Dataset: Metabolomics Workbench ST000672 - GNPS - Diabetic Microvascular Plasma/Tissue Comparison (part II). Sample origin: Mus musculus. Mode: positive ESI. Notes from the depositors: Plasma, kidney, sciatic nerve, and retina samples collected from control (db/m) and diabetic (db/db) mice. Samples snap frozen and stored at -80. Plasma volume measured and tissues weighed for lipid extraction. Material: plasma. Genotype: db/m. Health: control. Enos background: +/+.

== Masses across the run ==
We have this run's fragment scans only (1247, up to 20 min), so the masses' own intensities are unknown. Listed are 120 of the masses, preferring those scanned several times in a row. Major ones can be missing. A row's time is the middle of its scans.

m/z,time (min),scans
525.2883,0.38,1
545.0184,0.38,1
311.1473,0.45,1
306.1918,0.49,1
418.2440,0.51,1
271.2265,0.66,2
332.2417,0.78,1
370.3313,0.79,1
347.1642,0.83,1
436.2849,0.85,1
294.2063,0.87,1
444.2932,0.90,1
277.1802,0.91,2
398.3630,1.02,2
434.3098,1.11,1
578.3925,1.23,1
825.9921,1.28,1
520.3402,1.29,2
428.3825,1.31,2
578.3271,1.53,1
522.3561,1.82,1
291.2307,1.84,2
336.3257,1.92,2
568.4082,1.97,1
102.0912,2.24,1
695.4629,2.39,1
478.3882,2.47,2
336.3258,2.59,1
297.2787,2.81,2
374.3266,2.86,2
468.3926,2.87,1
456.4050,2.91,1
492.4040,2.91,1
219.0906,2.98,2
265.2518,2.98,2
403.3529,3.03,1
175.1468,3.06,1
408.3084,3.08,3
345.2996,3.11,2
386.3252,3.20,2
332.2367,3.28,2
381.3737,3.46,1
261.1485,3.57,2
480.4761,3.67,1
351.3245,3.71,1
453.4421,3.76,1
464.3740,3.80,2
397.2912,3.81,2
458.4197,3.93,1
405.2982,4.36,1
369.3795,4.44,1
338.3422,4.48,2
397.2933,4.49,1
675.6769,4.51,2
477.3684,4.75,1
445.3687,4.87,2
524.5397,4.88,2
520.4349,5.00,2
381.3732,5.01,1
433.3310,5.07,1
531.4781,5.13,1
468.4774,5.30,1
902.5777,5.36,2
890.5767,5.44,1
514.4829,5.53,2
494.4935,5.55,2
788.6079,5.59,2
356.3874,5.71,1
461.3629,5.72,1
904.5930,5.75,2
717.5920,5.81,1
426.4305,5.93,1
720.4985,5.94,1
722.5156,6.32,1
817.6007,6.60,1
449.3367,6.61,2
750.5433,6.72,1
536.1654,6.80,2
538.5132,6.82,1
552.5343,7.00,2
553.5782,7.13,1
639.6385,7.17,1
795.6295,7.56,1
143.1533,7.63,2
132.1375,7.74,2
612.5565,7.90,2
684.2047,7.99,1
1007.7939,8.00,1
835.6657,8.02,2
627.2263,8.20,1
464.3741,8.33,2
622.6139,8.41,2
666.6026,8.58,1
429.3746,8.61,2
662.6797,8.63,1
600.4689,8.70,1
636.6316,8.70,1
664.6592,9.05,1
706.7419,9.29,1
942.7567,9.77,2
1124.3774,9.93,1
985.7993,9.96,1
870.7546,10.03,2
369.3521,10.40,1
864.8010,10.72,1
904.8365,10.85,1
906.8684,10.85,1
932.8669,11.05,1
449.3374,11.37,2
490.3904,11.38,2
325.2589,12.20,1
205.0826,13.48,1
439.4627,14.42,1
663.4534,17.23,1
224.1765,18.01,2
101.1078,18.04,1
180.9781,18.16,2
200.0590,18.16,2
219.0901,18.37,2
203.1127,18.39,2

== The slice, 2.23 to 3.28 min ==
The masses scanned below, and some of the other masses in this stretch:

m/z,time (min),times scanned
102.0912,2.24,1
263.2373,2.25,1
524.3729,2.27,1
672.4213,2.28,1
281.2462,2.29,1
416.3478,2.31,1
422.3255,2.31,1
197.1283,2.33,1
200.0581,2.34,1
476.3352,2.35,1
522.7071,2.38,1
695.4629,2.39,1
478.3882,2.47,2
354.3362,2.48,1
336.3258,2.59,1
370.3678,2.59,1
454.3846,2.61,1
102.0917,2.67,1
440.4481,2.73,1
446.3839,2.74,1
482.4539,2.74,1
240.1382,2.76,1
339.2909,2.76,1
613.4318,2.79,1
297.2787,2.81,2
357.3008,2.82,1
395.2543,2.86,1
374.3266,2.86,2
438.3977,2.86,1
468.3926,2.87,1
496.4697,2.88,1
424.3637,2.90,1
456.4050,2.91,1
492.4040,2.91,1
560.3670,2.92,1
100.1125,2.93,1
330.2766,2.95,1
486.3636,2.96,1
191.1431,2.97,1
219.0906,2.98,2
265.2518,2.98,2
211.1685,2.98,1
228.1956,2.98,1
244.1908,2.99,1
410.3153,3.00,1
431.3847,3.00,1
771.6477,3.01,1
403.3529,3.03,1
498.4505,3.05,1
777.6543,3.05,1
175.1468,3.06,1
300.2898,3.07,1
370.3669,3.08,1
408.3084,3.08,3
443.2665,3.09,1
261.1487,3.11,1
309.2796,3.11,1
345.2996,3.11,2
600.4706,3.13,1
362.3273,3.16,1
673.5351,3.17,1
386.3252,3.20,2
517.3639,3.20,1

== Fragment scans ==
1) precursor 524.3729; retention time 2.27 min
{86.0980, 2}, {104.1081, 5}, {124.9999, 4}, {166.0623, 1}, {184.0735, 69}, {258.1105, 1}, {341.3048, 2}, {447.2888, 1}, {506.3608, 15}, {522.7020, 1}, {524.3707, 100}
lysophosphatidylcholine; LPC 18:0; C26H54NO7P; [M+H]+. The spectrum gives chain length, not branching or attachment site.
Annotated peaks: 104.1081: C5H14NO+ | 124.9999: C2H6O4P+ | 184.0735: C5H15NO4P+ | 506.3608: C26H53NO6P+ (H2O lost) | 524.3707: precursor

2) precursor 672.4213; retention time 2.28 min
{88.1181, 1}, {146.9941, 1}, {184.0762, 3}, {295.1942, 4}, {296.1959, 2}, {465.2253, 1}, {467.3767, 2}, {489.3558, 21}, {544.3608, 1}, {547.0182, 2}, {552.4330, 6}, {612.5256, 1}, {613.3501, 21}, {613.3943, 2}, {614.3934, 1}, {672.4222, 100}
Ion formula probably C33H64NNaO9P+.
Annotated peaks: 184.0762: C12H10NO+ | 295.1942: C20H25NO+• | 613.3501: C30H55NaO9P+ (C3H9N lost) | 672.4222: precursor

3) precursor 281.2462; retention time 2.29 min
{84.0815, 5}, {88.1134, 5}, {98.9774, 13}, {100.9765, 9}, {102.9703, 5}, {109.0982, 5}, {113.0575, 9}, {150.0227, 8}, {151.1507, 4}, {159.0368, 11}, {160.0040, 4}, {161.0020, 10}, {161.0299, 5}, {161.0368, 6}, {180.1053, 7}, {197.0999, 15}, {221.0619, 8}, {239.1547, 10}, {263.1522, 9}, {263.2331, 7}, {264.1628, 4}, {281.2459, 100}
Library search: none. No confident formula. Low-mass fragments fit 88.1134 C5H14N+.

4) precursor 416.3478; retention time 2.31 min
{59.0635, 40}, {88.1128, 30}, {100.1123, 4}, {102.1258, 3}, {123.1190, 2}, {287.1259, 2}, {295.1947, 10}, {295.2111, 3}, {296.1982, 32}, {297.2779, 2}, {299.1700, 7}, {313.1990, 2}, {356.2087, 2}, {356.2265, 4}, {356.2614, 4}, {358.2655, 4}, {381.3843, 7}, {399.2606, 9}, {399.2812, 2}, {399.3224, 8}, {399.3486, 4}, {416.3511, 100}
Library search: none. No confident formula. Neutral losses: NH3 to 399.3224. Low-mass fragments fit 100.1123 C6H14N+, 88.1128 C5H14N+.

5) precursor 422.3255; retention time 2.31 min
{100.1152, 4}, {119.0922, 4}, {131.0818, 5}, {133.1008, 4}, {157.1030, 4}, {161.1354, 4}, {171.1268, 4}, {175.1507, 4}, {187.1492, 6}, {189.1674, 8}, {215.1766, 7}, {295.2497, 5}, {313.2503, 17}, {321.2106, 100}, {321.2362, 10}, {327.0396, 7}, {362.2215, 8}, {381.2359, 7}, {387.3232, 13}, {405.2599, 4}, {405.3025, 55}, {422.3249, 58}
Ion formula probably C25H44NO4+. A better scan would help confirm this.

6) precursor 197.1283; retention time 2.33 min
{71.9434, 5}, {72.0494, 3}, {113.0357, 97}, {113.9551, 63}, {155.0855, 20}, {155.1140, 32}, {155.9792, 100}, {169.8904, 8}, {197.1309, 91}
C10H17N2O2+; most likely C10H16N2O2 as [M+H]+. No structure assigned.

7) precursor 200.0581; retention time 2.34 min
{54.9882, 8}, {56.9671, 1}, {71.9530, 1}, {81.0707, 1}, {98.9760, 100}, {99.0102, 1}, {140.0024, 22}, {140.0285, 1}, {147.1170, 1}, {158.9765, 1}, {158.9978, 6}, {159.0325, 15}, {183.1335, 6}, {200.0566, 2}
Probably not a sample metabolite as such: calcium adduct ion, CaC7H14NO3+.

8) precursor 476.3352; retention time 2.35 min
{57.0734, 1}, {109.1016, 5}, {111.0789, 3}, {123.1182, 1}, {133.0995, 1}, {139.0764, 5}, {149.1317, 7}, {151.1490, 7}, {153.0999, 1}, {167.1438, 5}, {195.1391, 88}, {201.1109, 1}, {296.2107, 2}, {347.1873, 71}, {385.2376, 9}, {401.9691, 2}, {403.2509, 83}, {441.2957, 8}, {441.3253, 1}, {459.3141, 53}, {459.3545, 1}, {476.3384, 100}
C28H46NO5+; most likely C28H42O5 as [M+NH4]+. No structure assigned.
Annotated peaks: 109.1016: C8H13+ | 139.0764: C8H11O2+ | 149.1317: C11H17+ | 151.1490: C11H19+ | 167.1438: C11H19O+ | 195.1391: C12H19O2+ | 347.1873: C20H27O5+ (C8H19N lost) | 403.2509: C24H35O5+ (C4H11N lost) | 459.3141: C28H43O5+ (NH3 lost) | 476.3384: precursor

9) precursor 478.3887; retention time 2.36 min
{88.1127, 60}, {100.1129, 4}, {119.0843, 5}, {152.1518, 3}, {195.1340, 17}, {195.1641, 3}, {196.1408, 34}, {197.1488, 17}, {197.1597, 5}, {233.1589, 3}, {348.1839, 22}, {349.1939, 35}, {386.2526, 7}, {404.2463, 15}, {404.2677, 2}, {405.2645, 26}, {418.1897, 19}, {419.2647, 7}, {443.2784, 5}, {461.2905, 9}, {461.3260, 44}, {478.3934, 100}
Composition C29H52NO4+; not identified further. A better scan would help confirm this.

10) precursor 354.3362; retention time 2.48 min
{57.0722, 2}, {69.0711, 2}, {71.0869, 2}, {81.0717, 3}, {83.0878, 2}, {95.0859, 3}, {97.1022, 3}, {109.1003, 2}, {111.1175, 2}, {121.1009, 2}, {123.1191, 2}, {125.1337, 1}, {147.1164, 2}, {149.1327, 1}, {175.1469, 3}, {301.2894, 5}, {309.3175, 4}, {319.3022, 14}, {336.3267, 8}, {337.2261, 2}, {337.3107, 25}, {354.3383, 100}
Composition C22H44NO2+; not identified further.
Annotated peaks: 69.0711: C5H9+ | 71.0869: C5H11+ | 95.0859: C7H11+ | 97.1022: C7H13+ | 109.1003: C8H13+ | 111.1175: C8H15+ | 121.1009: C9H13+ | 125.1337: C9H17+ | 147.1164: C11H15+ | 149.1327: C11H17+ | 301.2894: C22H37+ (2 H2O + NH3 lost) | 309.3175: C21H41O+ (CH3NO lost) | 319.3022: C22H39O+ (H2O + NH3 lost) | 336.3267: C22H42NO+ (H2O lost) | 337.3107: C22H41O2+ (NH3 lost) | 354.3383: precursor

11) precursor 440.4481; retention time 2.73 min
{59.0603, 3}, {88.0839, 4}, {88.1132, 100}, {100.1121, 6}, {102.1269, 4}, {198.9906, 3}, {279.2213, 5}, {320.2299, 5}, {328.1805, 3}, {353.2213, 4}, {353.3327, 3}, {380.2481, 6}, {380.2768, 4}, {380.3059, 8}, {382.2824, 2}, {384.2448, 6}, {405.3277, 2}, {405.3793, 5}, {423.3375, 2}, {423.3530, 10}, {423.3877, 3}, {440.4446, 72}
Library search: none. Ranked ion formulas (unconfirmed): C28H58NO2+ 0.57. The first would be C28H57NO2 as [M+H]+. Under C28H58NO2+: fragments: 100.1121 C6H14N+, 88.1132 C5H14N+.

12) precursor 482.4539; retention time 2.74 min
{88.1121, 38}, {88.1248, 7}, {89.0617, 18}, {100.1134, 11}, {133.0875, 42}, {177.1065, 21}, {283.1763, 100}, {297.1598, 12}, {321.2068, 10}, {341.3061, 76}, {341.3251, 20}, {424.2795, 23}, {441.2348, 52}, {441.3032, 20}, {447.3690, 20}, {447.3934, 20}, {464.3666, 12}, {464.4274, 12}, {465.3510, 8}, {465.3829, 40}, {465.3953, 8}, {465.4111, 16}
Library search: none. No confident formula. Low-mass fragments fit 100.1134 C6H14N+, 88.1121 C5H14N+.

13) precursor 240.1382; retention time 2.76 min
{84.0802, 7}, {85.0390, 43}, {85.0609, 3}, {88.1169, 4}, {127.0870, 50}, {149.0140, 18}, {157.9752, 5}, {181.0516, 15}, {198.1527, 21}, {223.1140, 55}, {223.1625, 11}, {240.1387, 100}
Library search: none. No confident formula.

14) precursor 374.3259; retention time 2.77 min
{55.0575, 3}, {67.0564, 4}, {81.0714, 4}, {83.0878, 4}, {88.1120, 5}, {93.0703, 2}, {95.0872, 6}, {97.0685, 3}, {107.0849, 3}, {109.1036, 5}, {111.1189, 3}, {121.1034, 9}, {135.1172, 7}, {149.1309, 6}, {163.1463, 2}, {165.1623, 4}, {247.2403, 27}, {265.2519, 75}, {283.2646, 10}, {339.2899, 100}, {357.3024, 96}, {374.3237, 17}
Lipid MG 18:1 (C21H40O4, [M+NH4]+); chains and positions are not fixed.
Annotated peaks: 135.1172: C10H15+ | 265.2519: C18H33O+ | 283.2646: C18H35O2+ (C3H9NO2 lost) | 339.2899: C21H39O3+ (H2O + NH3 lost) | 357.3024: C21H41O4+ (NH3 lost) | 374.3237: precursor

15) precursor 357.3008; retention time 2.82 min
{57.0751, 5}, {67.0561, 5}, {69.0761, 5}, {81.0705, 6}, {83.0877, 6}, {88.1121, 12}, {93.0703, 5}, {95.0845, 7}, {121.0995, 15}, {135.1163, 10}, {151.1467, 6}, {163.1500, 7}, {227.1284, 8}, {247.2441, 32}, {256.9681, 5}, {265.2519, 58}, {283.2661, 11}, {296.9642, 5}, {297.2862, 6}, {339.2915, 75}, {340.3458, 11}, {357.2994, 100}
Elutes with scan 14, and the two masses fit one molecule, C21H40O4, as [M+NH4]+ there and [M+H]+ here. That would make the ion C21H41O4+.
Annotated peaks: 81.0705: C6H9+ | 93.0703: C7H9+ | 135.1163: C10H15+ | 163.1500: C12H19+ | 247.2441: C18H31+ | 265.2519: C18H33O+ (C3H8O3 lost) | 283.2661: C18H35O2+ (C3H6O2 lost) | 339.2915: C21H39O3+ (H2O lost) | 357.2994: precursor

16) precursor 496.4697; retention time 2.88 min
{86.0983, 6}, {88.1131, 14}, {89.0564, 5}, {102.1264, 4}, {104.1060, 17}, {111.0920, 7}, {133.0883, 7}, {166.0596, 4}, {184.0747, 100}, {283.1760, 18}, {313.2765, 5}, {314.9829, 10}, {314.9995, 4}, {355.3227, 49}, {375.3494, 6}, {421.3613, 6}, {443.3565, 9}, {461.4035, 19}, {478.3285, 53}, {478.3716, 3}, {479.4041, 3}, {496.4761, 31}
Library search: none. No confident formula. Low-mass fragments fit 111.0920 C6H11N2+, 88.1131 C5H14N+.

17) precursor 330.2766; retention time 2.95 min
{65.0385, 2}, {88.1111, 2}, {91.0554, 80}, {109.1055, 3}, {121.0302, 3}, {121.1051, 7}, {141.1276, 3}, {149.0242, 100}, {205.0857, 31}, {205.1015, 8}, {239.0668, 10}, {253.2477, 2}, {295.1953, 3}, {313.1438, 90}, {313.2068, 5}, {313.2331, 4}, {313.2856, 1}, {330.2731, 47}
Ion formula probably C20H37NNaO+. Another ion of the same compound would help confirm this.

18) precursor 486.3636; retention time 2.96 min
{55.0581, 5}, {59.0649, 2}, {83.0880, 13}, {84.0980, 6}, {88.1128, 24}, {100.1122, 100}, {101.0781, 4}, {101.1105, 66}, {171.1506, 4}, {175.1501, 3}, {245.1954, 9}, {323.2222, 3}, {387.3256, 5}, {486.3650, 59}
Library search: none. No confident formula. Low-mass fragments fit 100.1122 C6H14N+, 88.1128 C5H14N+.

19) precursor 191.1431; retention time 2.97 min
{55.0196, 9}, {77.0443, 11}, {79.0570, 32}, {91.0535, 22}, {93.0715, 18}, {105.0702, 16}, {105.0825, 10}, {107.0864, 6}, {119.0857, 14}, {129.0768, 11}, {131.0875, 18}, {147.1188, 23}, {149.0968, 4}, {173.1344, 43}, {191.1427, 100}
Composition C13H19O+; not identified further. A better scan would help confirm this.

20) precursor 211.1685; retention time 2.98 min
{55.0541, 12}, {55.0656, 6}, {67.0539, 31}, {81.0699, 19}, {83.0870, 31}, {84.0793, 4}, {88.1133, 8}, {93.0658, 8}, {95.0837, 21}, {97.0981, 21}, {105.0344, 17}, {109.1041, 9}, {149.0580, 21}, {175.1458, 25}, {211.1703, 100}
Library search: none. No confident formula. Low-mass fragments fit 88.1133 C5H14N+, 81.0699 C6H9+, 55.0541 C4H7+.

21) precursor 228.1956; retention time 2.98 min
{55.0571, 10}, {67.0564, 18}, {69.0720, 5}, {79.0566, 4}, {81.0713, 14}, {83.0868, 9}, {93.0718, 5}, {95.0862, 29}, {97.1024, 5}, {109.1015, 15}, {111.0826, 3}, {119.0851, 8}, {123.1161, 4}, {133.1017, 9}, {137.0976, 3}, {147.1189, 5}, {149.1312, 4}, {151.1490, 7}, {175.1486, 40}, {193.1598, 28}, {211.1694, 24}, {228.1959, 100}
Composition C13H26NO2+; not identified further. Class: Fatty Acyls.
Annotated peaks: 81.0713: C6H9+ (C7H17NO2 lost) | 83.0868: C6H11+ (C7H15NO2 lost) | 95.0862: C7H11+ (C6H15NO2 lost) | 97.1024: C7H13+ (C6H13NO2 lost) | 109.1015: C8H13+ (C5H13NO2 lost) | 119.0851: C9H11+ | 123.1161: C9H15+ (C4H11NO2 lost) | 133.1017: C10H13+ | 151.1490: C11H19+ (C2H7NO2 lost) | 175.1486: C13H19+ (2 H2O + NH3 lost) | 193.1598: C13H21O+ (H2O + NH3 lost) | 211.1694: C13H23O2+ (NH3 lost) | 228.1959: precursor

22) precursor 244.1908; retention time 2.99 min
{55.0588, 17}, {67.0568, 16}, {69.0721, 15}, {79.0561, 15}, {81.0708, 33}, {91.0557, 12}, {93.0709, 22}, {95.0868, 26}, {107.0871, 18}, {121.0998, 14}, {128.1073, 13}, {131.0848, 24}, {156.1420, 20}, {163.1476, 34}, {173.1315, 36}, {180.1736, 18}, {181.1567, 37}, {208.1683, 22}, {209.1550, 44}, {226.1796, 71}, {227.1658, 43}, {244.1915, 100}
C13H26NO3+; most likely C13H25NO3 as [M+H]+. No structure assigned.
Annotated peaks: 81.0708: C6H9+ (C7H17NO3 lost) | 91.0557: C7H7+ | 93.0709: C7H9+ | 95.0868: C7H11+ (C6H15NO3 lost) | 107.0871: C8H11+ | 128.1073: C7H14NO+ (C6H12O2 lost) | 131.0848: C10H11+ | 163.1476: C12H19+ | 209.1550: C13H21O2+ (H2O + NH3 lost) | 226.1796: C13H24NO2+ (H2O lost) | 227.1658: C13H23O3+ (NH3 lost) | 244.1915: precursor
Structure candidates for C13H25NO3 [M+H]+, most likely first: 13-amino-13-oxotridecanoic acid, NC(=O)CCCCCCCCCCCC(=O)O (in silico): 0.19 | 13-amino-8-oxotridecanoic acid, NCCCCCC(=O)CCCCCCC(=O)O: 0.03 | not listed: 0.78

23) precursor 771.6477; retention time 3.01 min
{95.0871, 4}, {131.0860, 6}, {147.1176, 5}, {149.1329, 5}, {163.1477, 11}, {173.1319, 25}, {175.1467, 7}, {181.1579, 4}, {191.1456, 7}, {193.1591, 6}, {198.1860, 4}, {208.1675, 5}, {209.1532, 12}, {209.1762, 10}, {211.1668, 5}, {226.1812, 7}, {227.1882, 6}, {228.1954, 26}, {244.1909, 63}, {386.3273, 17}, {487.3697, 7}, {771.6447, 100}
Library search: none. No confident formula. Low-mass fragments fit 149.1329 C11H17+, 147.1176 C11H15+, 131.0860 C10H11+, 95.0871 C7H11+.

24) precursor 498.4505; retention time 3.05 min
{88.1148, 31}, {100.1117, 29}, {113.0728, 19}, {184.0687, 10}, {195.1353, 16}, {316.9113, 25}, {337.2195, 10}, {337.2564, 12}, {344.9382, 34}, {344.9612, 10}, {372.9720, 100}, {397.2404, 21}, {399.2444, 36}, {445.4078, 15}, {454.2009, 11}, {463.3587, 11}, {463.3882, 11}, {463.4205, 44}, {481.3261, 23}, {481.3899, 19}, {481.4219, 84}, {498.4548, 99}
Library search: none. No confident formula. Low-mass fragments fit 100.1117 C6H14N+.

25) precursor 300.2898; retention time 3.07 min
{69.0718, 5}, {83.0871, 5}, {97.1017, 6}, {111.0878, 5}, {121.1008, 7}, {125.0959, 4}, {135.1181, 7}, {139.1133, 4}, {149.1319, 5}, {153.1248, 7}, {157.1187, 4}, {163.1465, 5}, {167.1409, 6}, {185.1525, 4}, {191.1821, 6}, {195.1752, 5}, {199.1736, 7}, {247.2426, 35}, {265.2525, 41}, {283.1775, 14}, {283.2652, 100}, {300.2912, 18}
Composition C18H38NO2+; not identified further.
Annotated peaks: 83.0871: C6H11+ | 97.1017: C7H13+ | 121.1008: C9H13+ | 125.0959: C8H13O+ | 135.1181: C10H15+ | 149.1319: C11H17+ | 247.2426: C18H31+ (2 H2O + NH3 lost) | 265.2525: C18H33O+ (H2O + NH3 lost) | 283.2652: C18H35O2+ (NH3 lost) | 300.2912: precursor

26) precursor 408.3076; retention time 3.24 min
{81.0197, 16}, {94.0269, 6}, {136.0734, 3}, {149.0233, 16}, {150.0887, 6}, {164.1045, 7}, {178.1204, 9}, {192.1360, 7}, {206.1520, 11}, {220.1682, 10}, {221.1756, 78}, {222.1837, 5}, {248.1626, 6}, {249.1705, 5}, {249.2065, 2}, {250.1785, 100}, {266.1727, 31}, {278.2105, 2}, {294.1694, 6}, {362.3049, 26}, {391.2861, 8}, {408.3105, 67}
Ion formula probably C24H42NO4+. A better scan would help confirm this.
Annotated peaks: 149.0233: C8H5O3+ | 221.1756: C11H25O4+ (C13H17N lost) | 294.1694: C16H24NO4+ (C8H18 lost) | 362.3049: C23H40NO2+ (CH2O2 lost) | 391.2861: C24H39O4+ (NH3 lost) | 408.3105: precursor

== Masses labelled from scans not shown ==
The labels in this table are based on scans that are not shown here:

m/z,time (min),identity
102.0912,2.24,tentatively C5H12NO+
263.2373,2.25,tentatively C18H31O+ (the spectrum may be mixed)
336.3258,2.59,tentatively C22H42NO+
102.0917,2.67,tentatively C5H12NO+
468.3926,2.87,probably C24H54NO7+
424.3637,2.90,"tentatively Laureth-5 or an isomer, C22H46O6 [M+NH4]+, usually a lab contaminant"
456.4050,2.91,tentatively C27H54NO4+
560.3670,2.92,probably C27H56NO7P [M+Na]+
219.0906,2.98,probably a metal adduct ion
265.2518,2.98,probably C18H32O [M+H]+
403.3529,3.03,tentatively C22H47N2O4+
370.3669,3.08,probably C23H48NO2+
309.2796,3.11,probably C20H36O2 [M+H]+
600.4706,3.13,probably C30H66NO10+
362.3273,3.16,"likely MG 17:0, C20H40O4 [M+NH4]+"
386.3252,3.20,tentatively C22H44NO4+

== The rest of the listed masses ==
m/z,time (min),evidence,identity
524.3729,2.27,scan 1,"LPC 18:0, C26H54NO7P [M+H]+"
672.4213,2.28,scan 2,tentatively C33H64NNaO9P+
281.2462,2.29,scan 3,unassigned
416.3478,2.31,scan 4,unassigned
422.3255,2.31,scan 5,tentatively C25H44NO4+
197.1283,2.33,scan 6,probably C10H16N2O2 [M+H]+
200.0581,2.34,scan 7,probably a calcium adduct ion
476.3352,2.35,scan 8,probably C28H42O5 [M+NH4]+
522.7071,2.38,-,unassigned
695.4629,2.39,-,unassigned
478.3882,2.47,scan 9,probably C29H52NO4+
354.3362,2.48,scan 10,C22H44NO2+
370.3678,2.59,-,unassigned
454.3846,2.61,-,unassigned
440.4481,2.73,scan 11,unassigned
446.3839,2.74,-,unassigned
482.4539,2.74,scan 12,unassigned
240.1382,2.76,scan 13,unassigned
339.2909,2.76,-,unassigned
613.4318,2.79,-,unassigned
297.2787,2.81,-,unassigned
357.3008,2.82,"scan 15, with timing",probably [M+H]+ of the molecule that gives 374.3266 (MG 18:1)
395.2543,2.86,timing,probably [M+K]+ of the molecule that gives 374.3266 (MG 18:1)
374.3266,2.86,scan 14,"MG 18:1, C21H40O4 [M+NH4]+"
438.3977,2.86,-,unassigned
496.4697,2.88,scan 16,unassigned
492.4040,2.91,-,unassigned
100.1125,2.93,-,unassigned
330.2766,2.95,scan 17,tentatively C20H37NNaO+
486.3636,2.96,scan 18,unassigned
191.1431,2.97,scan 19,probably C13H19O+
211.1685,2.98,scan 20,unassigned
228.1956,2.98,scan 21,C13H26NO2+
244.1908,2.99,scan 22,probably C13H25NO3 [M+H]+
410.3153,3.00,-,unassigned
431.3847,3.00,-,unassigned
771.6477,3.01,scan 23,unassigned
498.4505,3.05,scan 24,unassigned
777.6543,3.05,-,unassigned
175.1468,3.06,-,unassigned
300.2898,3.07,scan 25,C18H38NO2+
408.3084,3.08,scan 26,tentatively C24H42NO4+
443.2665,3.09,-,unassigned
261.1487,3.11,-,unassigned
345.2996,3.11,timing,probably [M+H]+ of the molecule that gives 362.3273 (likely MG 17:0)
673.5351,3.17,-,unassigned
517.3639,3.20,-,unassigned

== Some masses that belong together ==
- At 2.86 min, 3 masses probably come from one molecule, MG 18:1 (C21H40O4): 374.3266 [M+NH4]+, 357.3008 [M+H]+ and 395.2543 [M+K]+.
- At 3.16 min, 2 masses probably come from one molecule, likely MG 17:0 (C20H40O4): 362.3273 [M+NH4]+ and 345.2996 [M+H]+.